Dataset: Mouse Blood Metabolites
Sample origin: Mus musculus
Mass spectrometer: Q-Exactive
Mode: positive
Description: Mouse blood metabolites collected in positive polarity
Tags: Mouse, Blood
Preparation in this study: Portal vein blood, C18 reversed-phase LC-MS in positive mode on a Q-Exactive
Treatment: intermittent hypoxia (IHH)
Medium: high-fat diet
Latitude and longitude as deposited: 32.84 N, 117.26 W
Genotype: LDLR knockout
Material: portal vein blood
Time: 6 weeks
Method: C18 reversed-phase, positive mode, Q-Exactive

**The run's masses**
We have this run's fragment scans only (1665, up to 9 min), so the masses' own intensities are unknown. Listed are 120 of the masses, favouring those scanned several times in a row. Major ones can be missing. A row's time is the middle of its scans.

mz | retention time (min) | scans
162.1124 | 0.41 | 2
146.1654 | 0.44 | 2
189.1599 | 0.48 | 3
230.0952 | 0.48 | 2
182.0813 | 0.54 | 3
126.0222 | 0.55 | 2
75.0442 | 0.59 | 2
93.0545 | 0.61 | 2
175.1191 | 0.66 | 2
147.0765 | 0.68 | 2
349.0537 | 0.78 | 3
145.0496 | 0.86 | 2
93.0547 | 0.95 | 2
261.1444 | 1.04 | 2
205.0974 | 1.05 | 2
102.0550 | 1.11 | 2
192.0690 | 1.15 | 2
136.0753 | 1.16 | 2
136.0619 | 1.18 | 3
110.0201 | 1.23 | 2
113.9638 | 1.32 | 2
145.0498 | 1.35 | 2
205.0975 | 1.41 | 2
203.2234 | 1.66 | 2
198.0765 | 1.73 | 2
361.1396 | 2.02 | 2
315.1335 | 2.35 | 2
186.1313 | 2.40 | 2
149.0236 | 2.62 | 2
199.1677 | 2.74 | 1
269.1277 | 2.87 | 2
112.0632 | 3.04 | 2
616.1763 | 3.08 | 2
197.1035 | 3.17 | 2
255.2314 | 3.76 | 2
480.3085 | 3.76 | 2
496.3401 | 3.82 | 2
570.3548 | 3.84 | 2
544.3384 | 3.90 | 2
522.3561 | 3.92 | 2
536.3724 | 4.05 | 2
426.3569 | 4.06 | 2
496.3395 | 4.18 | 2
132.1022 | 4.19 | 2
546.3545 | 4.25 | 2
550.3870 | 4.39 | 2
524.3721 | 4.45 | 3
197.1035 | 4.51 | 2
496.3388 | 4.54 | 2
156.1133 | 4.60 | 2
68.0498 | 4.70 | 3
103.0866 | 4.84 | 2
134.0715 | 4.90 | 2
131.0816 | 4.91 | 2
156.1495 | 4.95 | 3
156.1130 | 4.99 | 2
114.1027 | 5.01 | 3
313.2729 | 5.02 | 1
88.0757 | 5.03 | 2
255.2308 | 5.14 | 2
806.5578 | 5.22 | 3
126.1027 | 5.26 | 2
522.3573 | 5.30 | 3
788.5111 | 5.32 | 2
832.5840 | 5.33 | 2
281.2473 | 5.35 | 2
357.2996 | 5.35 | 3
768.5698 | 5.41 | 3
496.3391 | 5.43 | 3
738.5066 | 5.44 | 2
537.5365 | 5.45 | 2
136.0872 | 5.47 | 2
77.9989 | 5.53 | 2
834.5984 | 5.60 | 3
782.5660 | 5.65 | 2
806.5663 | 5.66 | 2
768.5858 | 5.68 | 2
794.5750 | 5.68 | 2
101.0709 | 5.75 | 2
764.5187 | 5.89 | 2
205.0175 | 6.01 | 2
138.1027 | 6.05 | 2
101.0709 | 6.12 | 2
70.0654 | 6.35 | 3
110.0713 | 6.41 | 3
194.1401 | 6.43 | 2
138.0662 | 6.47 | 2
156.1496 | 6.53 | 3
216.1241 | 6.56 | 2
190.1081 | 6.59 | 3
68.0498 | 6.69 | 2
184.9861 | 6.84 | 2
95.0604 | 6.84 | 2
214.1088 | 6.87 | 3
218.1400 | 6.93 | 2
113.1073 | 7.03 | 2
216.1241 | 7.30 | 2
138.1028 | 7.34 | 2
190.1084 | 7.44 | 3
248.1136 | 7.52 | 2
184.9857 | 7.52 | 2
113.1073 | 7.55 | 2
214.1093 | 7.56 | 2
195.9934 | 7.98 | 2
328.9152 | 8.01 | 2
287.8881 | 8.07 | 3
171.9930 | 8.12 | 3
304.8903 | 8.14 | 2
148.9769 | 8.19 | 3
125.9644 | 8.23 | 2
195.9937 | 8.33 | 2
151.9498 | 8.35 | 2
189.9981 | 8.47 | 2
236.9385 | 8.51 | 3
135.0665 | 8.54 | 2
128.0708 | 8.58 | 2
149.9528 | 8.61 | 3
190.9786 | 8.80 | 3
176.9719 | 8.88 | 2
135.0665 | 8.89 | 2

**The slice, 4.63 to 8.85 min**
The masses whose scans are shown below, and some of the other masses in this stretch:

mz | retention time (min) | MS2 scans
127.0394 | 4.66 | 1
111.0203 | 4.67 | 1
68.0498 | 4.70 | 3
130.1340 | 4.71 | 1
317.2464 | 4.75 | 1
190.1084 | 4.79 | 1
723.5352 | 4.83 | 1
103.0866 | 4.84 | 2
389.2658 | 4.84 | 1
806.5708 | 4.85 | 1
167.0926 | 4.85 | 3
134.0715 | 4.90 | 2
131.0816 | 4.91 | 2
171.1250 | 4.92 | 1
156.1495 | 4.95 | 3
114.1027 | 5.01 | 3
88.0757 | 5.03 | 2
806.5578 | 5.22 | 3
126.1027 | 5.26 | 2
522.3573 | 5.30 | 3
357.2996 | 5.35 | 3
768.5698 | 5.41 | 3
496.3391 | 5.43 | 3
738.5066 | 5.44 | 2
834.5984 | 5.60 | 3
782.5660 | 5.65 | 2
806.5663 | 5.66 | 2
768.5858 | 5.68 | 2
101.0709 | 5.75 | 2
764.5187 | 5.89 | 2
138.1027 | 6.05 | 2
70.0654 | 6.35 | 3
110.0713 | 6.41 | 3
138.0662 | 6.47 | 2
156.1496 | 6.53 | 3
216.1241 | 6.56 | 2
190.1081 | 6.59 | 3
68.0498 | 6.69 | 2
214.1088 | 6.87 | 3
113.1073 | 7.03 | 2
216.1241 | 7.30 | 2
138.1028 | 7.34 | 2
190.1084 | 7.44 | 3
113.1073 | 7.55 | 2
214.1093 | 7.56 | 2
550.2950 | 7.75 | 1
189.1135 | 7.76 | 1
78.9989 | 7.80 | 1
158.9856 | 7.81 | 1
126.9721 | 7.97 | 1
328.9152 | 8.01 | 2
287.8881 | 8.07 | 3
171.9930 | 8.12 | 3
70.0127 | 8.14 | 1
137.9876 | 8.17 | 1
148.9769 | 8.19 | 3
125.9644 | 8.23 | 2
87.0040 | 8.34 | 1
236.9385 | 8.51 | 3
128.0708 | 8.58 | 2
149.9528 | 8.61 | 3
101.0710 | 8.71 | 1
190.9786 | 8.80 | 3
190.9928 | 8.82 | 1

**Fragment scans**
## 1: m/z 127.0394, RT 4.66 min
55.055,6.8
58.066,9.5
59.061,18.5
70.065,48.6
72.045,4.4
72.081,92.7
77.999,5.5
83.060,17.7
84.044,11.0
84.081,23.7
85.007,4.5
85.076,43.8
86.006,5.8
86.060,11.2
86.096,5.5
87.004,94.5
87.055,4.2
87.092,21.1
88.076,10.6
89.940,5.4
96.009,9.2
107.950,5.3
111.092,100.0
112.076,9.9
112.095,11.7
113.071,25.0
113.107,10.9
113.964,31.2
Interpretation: Low-mass fragments fit 96.009 C4H2NO2+, 55.055 C4H7+. No formula scored well. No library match.

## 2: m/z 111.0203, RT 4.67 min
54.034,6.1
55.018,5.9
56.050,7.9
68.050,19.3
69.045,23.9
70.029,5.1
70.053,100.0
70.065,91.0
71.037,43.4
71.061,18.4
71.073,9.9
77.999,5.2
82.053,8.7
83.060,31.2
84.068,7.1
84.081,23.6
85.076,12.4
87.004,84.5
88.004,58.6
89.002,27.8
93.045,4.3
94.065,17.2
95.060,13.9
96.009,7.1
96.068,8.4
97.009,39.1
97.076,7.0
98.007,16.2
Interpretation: Low-mass fragments fit 96.009 C4H2NO2+, 55.018 C3H3O+. No formula scored well. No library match.

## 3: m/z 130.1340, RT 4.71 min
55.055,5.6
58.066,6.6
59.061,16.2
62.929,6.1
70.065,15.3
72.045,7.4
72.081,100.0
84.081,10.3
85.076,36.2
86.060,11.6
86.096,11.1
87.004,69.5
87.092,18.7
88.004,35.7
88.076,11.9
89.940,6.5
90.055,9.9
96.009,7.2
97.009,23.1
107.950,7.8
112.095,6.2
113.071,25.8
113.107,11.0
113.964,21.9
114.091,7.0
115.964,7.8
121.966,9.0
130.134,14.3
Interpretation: Likely formula C6H15N3 ([M+H]+, ion C6H16N3+). (p = 0.96).
Candidates for C6H15N3 [M+H]+, with the chance of each: 17% N=CCNCCCCN (in silico); 83% something else

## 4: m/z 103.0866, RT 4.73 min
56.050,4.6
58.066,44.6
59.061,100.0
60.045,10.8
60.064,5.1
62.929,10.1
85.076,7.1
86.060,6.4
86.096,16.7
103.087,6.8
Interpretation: Likely formula C4H10N2O ([M+H]+, ion C4H11N2O+). (p = 0.93).
Candidates for C4H10N2O [M+H]+, with the chance of each: 6% 1,4,5-oxadiazepane, C1COCCNN1; 5% 2-methyl-1,3,4-oxadiazinane, CC1NNCCO1; 4% 2,5-dimethyl-1,3,4-oxadiazolidine, CC1NNC(C)O1; 85% something else

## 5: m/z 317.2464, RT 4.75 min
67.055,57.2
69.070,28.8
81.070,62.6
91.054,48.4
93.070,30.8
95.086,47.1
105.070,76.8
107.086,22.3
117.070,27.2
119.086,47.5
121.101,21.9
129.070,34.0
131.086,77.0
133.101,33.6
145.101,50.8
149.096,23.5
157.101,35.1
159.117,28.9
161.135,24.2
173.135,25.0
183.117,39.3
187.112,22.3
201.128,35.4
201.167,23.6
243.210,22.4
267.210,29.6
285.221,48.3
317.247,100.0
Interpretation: Fragments: 131.086 C10H11+, 105.070 C8H9+, 81.070 C6H9+. The ion is C21H33O2+. (p = 1.00)

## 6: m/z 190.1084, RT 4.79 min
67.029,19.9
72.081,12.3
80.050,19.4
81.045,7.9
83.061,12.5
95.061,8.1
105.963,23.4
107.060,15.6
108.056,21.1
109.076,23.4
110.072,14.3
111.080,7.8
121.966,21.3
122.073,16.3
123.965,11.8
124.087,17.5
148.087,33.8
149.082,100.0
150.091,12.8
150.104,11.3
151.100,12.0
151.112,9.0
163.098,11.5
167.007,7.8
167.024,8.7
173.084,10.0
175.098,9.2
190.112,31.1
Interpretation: Losses from the precursor: HCN to 163.098. Best ion formula, uncertain: C9H12N5+. (p = 0.80)

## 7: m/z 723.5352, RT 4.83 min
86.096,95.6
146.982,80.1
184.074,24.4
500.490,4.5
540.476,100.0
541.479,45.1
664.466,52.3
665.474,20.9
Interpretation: Assigned ions: 146.982 C2H5NaO4P+, 86.096 C5H12N+. Likely formula C39H77N2O6P ([M+Na]+, ion C39H77N2NaO6P+). (p = 0.98) Class: Sphingolipids.

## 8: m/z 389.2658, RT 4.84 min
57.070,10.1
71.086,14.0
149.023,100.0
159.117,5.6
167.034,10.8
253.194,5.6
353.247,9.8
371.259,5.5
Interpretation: Peaks explained: 353.247 C24H33O2+, 167.034 C8H7O4+, 159.117 C12H15+, 149.023 C8H5O3+, 71.086 C5H11+, 57.070 C4H9+. Likely formula C24H36O4 ([M+H]+, ion C24H37O4+). (p = 0.82)

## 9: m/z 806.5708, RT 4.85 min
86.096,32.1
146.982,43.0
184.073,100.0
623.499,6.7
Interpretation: Best ion formula, uncertain: C44H82NNaO8P+. (p = 0.60) Class: Glycerophospholipids.

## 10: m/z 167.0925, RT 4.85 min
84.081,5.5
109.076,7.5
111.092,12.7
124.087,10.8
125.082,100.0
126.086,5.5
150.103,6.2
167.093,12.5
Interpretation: Likely formula C7H10N4O ([M+H]+, ion C7H11N4O+). (p = 0.94). Class: Organonitrogen compounds.
Candidates for C7H10N4O [M+H]+, with the chance of each: 6% CC(=O)Nc1nc(C)nc(C)n1 (in silico); 5% CC(=O)Nc1nnc(C)c(C)n1 (in silico); 4% N-[6-(methylamino)pyrimidin-4-yl]acetamide, CNc1cc(NC(C)=O)ncn1; 85% something else

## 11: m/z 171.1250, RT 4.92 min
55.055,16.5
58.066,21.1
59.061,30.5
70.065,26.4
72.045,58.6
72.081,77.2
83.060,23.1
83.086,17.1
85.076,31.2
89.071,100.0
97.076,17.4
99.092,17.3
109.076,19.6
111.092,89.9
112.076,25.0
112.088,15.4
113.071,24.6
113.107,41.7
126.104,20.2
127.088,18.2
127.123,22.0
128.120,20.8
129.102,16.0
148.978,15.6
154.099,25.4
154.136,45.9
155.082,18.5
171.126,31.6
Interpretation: Losses from the precursor: NH3 to 154.099, HNCO to 128.120, CH3NO to 126.104. Likely formula C7H14N4O ([M+H]+, ion C7H15N4O+). (p = 0.70)

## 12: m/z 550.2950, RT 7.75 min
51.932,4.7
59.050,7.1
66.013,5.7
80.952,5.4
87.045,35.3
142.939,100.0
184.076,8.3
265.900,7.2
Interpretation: Low-mass fragments fit 87.045 C4H7O2+, 59.050 C3H7O+. No formula scored well. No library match.

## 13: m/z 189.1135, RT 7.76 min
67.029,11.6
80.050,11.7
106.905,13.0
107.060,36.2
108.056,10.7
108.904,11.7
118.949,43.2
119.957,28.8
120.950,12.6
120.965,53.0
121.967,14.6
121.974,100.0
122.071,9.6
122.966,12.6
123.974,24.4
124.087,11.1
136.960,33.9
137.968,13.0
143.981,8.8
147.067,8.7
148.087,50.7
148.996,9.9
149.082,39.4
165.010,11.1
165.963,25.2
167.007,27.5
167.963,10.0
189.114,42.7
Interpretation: Best ion formula, uncertain: C10H13N4+. A better scan would help confirm this. Much of the strong signal is not assigned to this ion.

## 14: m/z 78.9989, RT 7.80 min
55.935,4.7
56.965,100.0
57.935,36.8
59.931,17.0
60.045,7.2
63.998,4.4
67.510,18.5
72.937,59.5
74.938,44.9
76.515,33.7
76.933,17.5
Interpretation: Likely inorganic or metal-containing ion. (p = 0.80)

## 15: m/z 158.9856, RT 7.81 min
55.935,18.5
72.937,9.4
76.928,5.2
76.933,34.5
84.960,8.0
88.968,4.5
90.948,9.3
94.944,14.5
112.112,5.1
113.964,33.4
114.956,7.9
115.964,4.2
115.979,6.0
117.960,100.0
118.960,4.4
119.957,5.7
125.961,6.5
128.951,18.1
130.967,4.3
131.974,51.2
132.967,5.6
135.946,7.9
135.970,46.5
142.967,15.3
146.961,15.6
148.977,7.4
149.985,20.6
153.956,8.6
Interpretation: Likely inorganic or metal-containing ion. (p = 0.80)

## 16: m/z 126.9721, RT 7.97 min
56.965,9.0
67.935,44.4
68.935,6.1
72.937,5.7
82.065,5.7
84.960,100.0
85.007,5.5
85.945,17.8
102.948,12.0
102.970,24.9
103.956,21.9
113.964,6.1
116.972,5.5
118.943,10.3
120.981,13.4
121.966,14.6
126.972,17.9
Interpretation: Likely inorganic or metal-containing ion. (p = 0.80)

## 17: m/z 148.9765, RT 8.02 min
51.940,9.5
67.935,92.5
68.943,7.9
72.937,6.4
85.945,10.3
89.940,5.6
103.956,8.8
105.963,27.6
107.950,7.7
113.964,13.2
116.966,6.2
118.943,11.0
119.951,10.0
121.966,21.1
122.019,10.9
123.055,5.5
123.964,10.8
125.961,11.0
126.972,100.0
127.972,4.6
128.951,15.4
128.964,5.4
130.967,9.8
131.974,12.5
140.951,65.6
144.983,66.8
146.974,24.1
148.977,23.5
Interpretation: Likely inorganic or metal-containing ion. (p = 0.80)

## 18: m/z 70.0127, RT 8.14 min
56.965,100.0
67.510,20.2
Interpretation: Likely inorganic or metal-containing ion. A better scan would help confirm this. (p = 0.75)

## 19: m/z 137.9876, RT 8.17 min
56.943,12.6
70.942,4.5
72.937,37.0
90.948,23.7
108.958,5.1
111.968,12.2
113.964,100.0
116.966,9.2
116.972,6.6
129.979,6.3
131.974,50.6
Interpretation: Likely inorganic or metal-containing ion. (p = 0.80)

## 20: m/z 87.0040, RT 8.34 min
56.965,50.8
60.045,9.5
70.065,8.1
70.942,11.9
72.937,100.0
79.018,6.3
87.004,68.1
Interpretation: Likely inorganic or metal-containing ion. (p = 0.80)

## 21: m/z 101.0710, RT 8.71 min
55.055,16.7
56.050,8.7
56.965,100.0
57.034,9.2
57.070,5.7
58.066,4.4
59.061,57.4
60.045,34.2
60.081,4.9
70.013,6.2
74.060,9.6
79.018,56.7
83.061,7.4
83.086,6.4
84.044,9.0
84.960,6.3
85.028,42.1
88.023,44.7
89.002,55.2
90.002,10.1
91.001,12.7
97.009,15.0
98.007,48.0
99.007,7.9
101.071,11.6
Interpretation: Losses from the precursor: C2H2O to 59.061. Peaks explained: 60.045 C2H6NO+, 59.061 C2H7N2+. The ion is C4H9N2O+. Much of the strong signal is not assigned to this ion.

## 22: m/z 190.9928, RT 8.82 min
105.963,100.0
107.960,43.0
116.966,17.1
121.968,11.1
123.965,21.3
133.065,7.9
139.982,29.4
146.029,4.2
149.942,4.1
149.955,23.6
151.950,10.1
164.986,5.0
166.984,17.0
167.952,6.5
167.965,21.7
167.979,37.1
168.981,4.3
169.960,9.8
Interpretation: Likely inorganic or metal-containing ion. (p = 0.80)

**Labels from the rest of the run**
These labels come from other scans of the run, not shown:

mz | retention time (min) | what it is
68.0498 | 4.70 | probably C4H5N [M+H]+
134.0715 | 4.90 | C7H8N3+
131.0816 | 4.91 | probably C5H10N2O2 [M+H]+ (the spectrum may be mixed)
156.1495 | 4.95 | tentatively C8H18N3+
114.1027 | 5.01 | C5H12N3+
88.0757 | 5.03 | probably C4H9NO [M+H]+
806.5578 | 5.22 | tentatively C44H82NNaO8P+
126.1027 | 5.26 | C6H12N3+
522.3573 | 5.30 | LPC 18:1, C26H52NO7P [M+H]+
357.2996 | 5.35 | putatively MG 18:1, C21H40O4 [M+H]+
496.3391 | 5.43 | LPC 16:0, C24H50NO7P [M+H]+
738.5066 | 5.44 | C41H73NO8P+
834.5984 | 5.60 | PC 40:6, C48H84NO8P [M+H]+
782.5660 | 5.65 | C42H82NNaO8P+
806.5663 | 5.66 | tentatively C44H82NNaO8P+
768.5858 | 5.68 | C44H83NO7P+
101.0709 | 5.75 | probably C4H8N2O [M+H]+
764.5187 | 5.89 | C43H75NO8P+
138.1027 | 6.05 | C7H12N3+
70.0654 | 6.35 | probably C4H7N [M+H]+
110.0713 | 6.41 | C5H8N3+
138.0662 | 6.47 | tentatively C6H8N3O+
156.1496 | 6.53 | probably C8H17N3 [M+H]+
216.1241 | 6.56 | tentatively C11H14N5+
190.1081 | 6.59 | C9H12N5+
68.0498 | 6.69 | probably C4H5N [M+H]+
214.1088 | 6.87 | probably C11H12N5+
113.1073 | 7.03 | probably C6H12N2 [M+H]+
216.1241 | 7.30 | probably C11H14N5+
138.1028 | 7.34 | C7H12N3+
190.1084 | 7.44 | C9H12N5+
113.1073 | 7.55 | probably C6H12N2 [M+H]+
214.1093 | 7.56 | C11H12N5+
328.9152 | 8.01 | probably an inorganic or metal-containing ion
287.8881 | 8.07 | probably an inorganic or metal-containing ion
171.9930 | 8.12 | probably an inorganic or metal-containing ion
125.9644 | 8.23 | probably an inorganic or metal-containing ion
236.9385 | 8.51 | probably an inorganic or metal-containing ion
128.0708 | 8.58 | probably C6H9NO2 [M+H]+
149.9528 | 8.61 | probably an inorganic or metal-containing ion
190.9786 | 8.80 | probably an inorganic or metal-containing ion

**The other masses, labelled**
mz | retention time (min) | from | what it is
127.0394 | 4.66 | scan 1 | unlabelled
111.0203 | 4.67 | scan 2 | unlabelled
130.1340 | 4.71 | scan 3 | probably C6H15N3 [M+H]+
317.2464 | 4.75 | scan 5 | C21H33O2+
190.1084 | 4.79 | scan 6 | tentatively C9H12N5+
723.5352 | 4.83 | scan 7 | probably C39H77N2O6P [M+Na]+
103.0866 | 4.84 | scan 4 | probably C4H10N2O [M+H]+
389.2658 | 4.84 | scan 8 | probably C24H36O4 [M+H]+
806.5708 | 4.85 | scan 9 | tentatively C44H82NNaO8P+
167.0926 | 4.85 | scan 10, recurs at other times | probably C7H10N4O [M+H]+ (perhaps background, or a peak's tail)
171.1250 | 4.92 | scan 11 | probably C7H14N4O [M+H]+
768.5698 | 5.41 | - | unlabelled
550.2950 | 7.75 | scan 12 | unlabelled
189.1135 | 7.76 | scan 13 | tentatively C10H13N4+ (the spectrum may be mixed)
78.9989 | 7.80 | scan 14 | probably an inorganic or metal-containing ion
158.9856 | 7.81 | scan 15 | probably an inorganic or metal-containing ion
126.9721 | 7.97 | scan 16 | probably an inorganic or metal-containing ion
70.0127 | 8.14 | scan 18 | probably an inorganic or metal-containing ion
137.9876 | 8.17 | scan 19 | probably an inorganic or metal-containing ion
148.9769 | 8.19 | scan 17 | probably an inorganic or metal-containing ion
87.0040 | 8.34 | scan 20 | probably an inorganic or metal-containing ion
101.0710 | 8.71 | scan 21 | probably C4H9N2O+ (the spectrum may be mixed)
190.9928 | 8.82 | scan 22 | probably an inorganic or metal-containing ion